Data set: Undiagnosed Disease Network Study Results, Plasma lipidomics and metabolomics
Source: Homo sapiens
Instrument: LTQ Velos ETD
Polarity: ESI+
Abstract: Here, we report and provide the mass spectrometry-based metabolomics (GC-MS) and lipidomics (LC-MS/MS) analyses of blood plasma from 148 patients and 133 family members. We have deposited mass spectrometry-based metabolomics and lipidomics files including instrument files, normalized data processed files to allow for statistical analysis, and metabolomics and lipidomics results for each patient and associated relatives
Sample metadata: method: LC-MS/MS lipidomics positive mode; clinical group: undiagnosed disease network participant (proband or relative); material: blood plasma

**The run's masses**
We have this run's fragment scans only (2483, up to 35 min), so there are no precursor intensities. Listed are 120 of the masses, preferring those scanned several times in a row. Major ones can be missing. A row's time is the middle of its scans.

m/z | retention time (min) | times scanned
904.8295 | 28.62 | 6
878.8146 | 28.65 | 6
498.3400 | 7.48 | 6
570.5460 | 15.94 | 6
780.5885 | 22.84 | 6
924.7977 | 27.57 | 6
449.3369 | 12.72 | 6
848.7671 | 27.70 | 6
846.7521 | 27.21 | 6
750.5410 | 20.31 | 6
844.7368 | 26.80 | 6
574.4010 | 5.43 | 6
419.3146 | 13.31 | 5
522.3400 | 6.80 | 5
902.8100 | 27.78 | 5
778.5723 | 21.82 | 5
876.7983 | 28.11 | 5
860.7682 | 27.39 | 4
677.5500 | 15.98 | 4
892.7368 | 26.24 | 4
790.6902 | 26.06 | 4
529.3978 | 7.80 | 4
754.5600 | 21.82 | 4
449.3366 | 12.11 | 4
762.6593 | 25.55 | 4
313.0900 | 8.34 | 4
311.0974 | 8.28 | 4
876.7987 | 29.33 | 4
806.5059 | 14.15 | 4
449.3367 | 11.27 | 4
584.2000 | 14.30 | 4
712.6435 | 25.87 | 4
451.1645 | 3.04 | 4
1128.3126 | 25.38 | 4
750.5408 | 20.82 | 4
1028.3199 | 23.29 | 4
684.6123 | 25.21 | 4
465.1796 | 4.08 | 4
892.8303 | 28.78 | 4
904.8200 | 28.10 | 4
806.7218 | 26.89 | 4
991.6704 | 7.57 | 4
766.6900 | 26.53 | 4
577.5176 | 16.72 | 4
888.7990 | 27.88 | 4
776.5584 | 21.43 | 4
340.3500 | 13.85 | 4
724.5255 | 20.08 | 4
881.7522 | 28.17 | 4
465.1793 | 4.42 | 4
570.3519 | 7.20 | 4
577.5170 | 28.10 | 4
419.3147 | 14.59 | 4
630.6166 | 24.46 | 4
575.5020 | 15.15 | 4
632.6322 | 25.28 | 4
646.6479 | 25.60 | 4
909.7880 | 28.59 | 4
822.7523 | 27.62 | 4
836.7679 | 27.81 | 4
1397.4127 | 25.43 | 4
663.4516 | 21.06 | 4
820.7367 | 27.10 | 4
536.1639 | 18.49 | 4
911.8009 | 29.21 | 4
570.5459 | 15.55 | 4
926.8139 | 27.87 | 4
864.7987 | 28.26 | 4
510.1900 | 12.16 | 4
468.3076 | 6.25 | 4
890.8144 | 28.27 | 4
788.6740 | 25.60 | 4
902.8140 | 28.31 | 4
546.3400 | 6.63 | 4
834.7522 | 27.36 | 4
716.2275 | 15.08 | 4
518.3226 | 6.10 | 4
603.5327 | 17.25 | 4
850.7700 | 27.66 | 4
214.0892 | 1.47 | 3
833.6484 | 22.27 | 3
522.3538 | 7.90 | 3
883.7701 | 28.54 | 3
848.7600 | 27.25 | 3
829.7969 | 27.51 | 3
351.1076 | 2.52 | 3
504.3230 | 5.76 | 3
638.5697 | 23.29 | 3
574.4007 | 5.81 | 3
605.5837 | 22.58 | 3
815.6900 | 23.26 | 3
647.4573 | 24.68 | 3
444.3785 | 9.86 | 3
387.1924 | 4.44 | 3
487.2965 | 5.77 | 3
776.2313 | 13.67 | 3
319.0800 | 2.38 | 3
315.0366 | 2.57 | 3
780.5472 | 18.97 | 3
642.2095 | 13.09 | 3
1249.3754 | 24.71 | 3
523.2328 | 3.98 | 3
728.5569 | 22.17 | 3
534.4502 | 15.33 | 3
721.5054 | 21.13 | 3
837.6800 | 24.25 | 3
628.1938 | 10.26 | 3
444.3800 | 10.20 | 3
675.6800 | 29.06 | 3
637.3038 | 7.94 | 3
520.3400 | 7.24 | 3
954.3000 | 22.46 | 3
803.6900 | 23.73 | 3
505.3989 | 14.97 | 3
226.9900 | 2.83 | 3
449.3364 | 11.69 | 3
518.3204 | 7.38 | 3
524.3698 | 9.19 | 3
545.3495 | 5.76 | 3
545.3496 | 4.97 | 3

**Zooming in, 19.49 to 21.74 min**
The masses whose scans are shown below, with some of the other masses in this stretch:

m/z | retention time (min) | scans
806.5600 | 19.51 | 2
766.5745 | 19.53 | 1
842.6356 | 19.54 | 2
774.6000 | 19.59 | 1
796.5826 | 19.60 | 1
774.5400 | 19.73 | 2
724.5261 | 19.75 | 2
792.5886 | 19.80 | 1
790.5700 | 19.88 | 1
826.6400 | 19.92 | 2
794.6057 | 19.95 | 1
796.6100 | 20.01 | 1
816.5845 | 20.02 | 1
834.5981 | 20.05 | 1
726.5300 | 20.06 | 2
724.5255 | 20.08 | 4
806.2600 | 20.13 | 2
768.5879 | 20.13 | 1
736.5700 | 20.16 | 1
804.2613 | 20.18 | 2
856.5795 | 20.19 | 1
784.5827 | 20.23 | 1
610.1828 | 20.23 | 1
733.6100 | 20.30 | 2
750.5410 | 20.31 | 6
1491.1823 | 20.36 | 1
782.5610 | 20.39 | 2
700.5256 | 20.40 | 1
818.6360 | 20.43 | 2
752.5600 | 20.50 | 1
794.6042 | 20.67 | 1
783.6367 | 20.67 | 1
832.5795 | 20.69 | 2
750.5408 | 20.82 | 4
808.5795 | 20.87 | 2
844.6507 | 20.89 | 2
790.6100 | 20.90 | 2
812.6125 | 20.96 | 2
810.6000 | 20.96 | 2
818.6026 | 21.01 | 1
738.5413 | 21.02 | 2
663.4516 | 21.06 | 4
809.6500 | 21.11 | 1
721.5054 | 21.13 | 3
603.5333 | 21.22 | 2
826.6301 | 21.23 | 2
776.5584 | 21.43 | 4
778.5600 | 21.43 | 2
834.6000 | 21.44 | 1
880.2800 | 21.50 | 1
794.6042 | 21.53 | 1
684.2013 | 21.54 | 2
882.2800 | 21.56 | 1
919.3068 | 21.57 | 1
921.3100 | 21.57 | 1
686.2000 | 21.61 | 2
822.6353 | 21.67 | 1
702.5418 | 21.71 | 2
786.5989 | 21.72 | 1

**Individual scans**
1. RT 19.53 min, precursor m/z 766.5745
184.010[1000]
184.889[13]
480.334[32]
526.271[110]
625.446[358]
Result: Best ion formula, uncertain: C44H81NO7P+. This scan alone may not settle the call. Some main peaks are unassigned, so the spectrum may be mixed.

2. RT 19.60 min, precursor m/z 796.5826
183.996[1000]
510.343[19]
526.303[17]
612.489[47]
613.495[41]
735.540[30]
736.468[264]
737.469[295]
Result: Best ion formula, uncertain: C45H83NO8P+. This scan alone may not settle the call.

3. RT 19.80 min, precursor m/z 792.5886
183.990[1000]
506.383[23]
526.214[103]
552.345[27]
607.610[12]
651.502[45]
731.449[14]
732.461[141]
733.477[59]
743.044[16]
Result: Best ion formula, uncertain: C46H83NO7P+. Some main peaks are unassigned, so the spectrum may be mixed.

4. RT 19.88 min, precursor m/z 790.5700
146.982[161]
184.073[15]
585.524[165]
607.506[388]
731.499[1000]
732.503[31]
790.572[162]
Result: Likely formula C44H82NO7P ([M+Na]+, ion C44H82NNaO7P+). Estimated probability 0.77. Class: Glycerophospholipids.
Peak assignments:
- m/z 146.982 C2H5NaO4P+
- m/z 585.524 C39H69O3+
- m/z 731.499 C41H73NaO7P+ (C3H9N lost)
- m/z 790.572 precursor

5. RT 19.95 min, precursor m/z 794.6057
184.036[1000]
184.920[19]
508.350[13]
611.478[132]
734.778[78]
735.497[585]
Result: Likely formula C46H84NO7P ([M+H]+, ion C46H85NO7P+). Estimated probability 0.76. Class: Glycerophospholipids. This scan alone may not settle the call.
Peak assignments:
- m/z 184.036 C4H11NO5P+
- m/z 611.478 C36H68O5P+ (C10H17NO2 lost)

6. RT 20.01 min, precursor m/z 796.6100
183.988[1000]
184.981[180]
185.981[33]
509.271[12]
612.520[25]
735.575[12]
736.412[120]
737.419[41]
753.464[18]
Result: Best ion formula, uncertain: C46H85NO7P+. The selected precursor is its M+2 isotope peak.

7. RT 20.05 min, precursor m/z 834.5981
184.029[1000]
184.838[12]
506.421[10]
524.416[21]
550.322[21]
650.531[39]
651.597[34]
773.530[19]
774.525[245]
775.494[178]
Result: Best ion formula, uncertain: C48H85NO8P+. This scan alone may not settle the call.

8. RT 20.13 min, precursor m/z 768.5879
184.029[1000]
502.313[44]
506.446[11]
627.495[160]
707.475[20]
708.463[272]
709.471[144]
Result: Likely formula C44H84NO8P ([M+H-H2O]+, ion C44H83NO7P+). Estimated probability 0.78.
Peak assignments:
- m/z 184.029 C8H9O3P+•

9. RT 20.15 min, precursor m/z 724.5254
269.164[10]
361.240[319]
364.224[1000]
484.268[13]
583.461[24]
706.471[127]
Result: Best ion formula, uncertain: C41H75NO7P+. Estimated probability 0.84. Class: Glycerophospholipids. This scan alone may not settle the call.
Peak assignments:
- m/z 361.240 C25H31NO+•
- m/z 364.224 C17H35NO5P+

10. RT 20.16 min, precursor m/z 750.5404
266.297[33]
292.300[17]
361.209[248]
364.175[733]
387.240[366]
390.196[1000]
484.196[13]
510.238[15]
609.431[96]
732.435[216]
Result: Best ion formula, uncertain: C43H77NO7P+. This scan alone may not settle the call. Estimated probability 0.70.
Peak assignments:
- m/z 387.240 C23H33NO4+•
- m/z 390.196 C22H31O4P+•

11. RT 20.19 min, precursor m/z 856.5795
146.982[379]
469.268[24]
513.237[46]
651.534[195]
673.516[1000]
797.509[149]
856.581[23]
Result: A weak lead: PC 40:6, C48H84NO8P, [M+Na]+. Estimated probability 0.61.
Peak assignments:
- m/z 146.982 C2H5NaO4P+
- m/z 513.237 C27H39NaO6P+
- m/z 651.534 C43H71O4+
- m/z 797.509 C45H75NaO8P+ (C3H9N lost)
- m/z 856.581 precursor

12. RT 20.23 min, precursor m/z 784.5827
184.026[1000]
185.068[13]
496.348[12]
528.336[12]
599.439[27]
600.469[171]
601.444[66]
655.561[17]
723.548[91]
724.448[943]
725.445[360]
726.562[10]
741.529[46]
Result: Best ion formula, uncertain: C44H83NO8P+. This scan alone may not settle the call. Some main peaks are unassigned, so the spectrum may be mixed.

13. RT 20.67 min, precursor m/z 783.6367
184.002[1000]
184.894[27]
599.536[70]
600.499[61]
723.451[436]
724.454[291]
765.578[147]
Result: Composition C45H88N2O6P+; not identified further. This scan alone may not settle the call.

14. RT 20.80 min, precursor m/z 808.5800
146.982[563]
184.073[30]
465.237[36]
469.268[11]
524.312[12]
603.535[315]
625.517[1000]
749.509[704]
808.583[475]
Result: Best ion formula, uncertain: C44H84NNaO8P+. Estimated probability 0.64.
Peak assignments:
- m/z 146.982 C2H5NaO4P+
- m/z 603.535 C39H71O4+
- m/z 749.509 C41H75NaO8P+ (C3H9N lost)
- m/z 808.583 precursor

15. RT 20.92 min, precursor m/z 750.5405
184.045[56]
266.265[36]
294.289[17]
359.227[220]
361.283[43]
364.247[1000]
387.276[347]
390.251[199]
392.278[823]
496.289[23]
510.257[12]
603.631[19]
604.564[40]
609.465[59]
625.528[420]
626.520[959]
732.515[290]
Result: Best ion formula, uncertain: C43H77NO7P+. Estimated probability 0.88. Class: Glycerophospholipids. This scan alone may not settle the call.
Peak assignments:
- m/z 364.247 C21H34NO4+
- m/z 387.276 C24H37NO3+•
- m/z 392.278 C23H38NO4+
- m/z 604.564 C39H74NO3+ (C4H3O4P lost)
- m/z 609.465 C36H66O5P+ (C7H11NO2 lost)

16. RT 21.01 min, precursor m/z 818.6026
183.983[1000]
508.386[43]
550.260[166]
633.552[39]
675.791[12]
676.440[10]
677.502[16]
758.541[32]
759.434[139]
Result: Best ion formula, uncertain: C48H85NO7P+. This scan alone may not settle the call. Some main peaks are unassigned, so the spectrum may be mixed.

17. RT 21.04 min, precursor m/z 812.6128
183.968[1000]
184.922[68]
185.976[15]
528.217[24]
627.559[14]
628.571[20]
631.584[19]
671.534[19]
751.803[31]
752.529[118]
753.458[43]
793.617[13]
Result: Best ion formula, uncertain: C46H87NO8P+. This scan alone may not settle the call. Some main peaks are unassigned, so the spectrum may be mixed.

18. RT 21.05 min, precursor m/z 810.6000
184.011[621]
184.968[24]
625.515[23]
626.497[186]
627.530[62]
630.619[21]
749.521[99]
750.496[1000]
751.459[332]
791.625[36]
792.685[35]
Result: Best ion formula, uncertain: C46H85NO8P+. Some main peaks are unassigned, so the spectrum may be mixed.

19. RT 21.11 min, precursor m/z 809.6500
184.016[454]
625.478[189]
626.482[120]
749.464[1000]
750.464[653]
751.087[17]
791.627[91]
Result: Best ion formula, uncertain: C47H90N2O6P+. This scan alone may not settle the call. Some main peaks are unassigned, so the spectrum may be mixed.

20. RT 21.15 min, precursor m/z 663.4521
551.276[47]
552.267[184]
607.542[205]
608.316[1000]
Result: Composition C42H64O4P+; not identified further. This scan alone may not settle the call. Some main peaks are unassigned, so the spectrum may be mixed.

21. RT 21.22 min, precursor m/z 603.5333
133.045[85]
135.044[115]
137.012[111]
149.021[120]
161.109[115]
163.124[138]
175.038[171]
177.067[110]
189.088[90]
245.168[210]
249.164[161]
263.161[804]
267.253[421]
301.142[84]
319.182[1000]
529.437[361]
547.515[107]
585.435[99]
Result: Best ion formula, uncertain: C39H71O4+. Some main peaks are unassigned, so the spectrum may be mixed.

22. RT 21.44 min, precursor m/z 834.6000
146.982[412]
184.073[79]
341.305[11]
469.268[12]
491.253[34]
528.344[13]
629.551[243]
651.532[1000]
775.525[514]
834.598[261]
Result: Best ion formula, uncertain: C46H86NNaO8P+. Estimated probability 0.59. Class: Glycerophospholipids.
Peak assignments:
- m/z 146.982 C2H5NaO4P+
- m/z 629.551 C41H73O4+
- m/z 775.525 C43H77NaO8P+ (C3H9N lost)
- m/z 834.598 precursor

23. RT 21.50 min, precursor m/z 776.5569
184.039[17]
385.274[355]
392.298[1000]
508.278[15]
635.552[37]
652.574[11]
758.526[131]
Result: Composition C45H79NO7P+; not identified further.

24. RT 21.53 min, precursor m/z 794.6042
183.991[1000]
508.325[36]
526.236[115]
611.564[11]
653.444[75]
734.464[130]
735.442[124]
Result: Probably PC 38:3, C46H86NO8P, as [M+H-H2O]+. Estimated probability 0.72.
Peak assignments:
- m/z 183.991 C7H5O4P+•

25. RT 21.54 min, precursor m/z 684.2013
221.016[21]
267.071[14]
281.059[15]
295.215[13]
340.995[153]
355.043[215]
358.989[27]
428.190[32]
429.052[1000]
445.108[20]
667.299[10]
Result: Reads as siloxane background ion. This scan alone may not settle the call. Estimated probability 0.93.

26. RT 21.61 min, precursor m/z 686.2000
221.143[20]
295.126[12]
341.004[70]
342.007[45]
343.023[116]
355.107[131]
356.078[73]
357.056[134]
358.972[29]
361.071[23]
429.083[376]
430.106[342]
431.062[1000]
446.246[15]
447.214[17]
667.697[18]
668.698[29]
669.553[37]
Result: Reads as siloxane background ion. This scan alone may not settle the call. Estimated probability 0.93.

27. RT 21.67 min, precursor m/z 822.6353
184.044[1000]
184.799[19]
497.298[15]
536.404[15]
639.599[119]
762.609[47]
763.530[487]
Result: Best ion formula, uncertain: C48H89NO7P+. This scan alone may not settle the call. Estimated probability 0.79.

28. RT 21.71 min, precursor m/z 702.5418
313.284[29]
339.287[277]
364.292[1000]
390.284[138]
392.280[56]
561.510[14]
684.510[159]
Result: Best ion formula, uncertain: C39H77NO7P+. This scan alone may not settle the call.

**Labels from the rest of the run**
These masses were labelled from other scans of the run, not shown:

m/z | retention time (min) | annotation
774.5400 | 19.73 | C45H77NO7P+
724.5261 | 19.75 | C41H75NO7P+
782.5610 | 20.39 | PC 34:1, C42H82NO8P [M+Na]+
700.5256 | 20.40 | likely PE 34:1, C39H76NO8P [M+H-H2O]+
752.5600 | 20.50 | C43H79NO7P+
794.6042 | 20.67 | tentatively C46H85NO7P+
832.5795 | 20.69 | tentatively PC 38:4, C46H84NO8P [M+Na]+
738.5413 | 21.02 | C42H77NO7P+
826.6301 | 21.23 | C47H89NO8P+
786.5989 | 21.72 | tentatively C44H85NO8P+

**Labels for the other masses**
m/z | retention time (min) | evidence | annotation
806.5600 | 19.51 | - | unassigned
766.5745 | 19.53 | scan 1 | tentatively C44H81NO7P+ (the spectrum may be mixed)
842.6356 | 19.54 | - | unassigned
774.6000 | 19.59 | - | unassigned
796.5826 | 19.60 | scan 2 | tentatively C45H83NO8P+
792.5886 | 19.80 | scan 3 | tentatively C46H83NO7P+ (the spectrum may be mixed)
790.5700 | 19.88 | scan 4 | probably C44H82NO7P [M+Na]+
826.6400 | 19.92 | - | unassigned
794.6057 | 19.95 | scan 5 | probably C46H84NO7P [M+H]+
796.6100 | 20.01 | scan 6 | perhaps an isotope peak of C46H85NO7P+
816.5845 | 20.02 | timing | probably [M+Na]+ of the molecule that gives 794.6057 (C46H84NO7P)
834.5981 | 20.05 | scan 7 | tentatively C48H85NO8P+
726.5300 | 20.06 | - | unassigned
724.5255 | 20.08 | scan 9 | tentatively C41H75NO7P+
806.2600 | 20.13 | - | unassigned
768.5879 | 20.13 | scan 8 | probably C44H84NO8P [M+H-H2O]+
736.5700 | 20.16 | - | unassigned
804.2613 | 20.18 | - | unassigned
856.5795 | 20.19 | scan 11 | tentatively PC 40:6, C48H84NO8P [M+Na]+
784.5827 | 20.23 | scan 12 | tentatively C44H83NO8P+ (the spectrum may be mixed)
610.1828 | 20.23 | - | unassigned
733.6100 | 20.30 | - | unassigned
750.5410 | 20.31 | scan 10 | tentatively C43H77NO7P+
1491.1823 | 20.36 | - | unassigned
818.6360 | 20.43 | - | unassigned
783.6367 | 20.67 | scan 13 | probably C45H88N2O6P+
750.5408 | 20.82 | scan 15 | tentatively C43H77NO7P+
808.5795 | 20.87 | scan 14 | tentatively C44H84NNaO8P+
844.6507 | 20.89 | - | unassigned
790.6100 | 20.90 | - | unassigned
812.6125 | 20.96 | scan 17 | tentatively C46H87NO8P+ (the spectrum may be mixed)
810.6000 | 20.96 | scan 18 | tentatively C46H85NO8P+ (the spectrum may be mixed)
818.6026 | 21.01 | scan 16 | tentatively C48H85NO7P+ (the spectrum may be mixed)
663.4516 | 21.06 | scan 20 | probably C42H64O4P+ (the spectrum may be mixed)
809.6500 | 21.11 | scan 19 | tentatively C47H90N2O6P+ (the spectrum may be mixed)
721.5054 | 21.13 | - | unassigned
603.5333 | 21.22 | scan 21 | tentatively C39H71O4+ (the spectrum may be mixed)
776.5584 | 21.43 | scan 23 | probably C45H79NO7P+
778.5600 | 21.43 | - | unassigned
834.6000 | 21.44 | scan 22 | tentatively C46H86NNaO8P+
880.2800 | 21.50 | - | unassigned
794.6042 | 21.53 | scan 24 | likely PC 38:3, C46H86NO8P [M+H-H2O]+
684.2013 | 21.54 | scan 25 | probably a siloxane background ion
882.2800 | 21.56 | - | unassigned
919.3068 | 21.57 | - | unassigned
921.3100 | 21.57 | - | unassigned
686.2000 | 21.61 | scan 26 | probably a siloxane background ion
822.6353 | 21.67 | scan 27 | tentatively C48H89NO7P+
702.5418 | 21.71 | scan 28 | tentatively C39H77NO7P+

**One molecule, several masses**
- At 19.95 min, 2 masses probably come from one molecule, C46H84NO7P: 794.6057 [M+H]+ and 816.5845 [M+Na]+.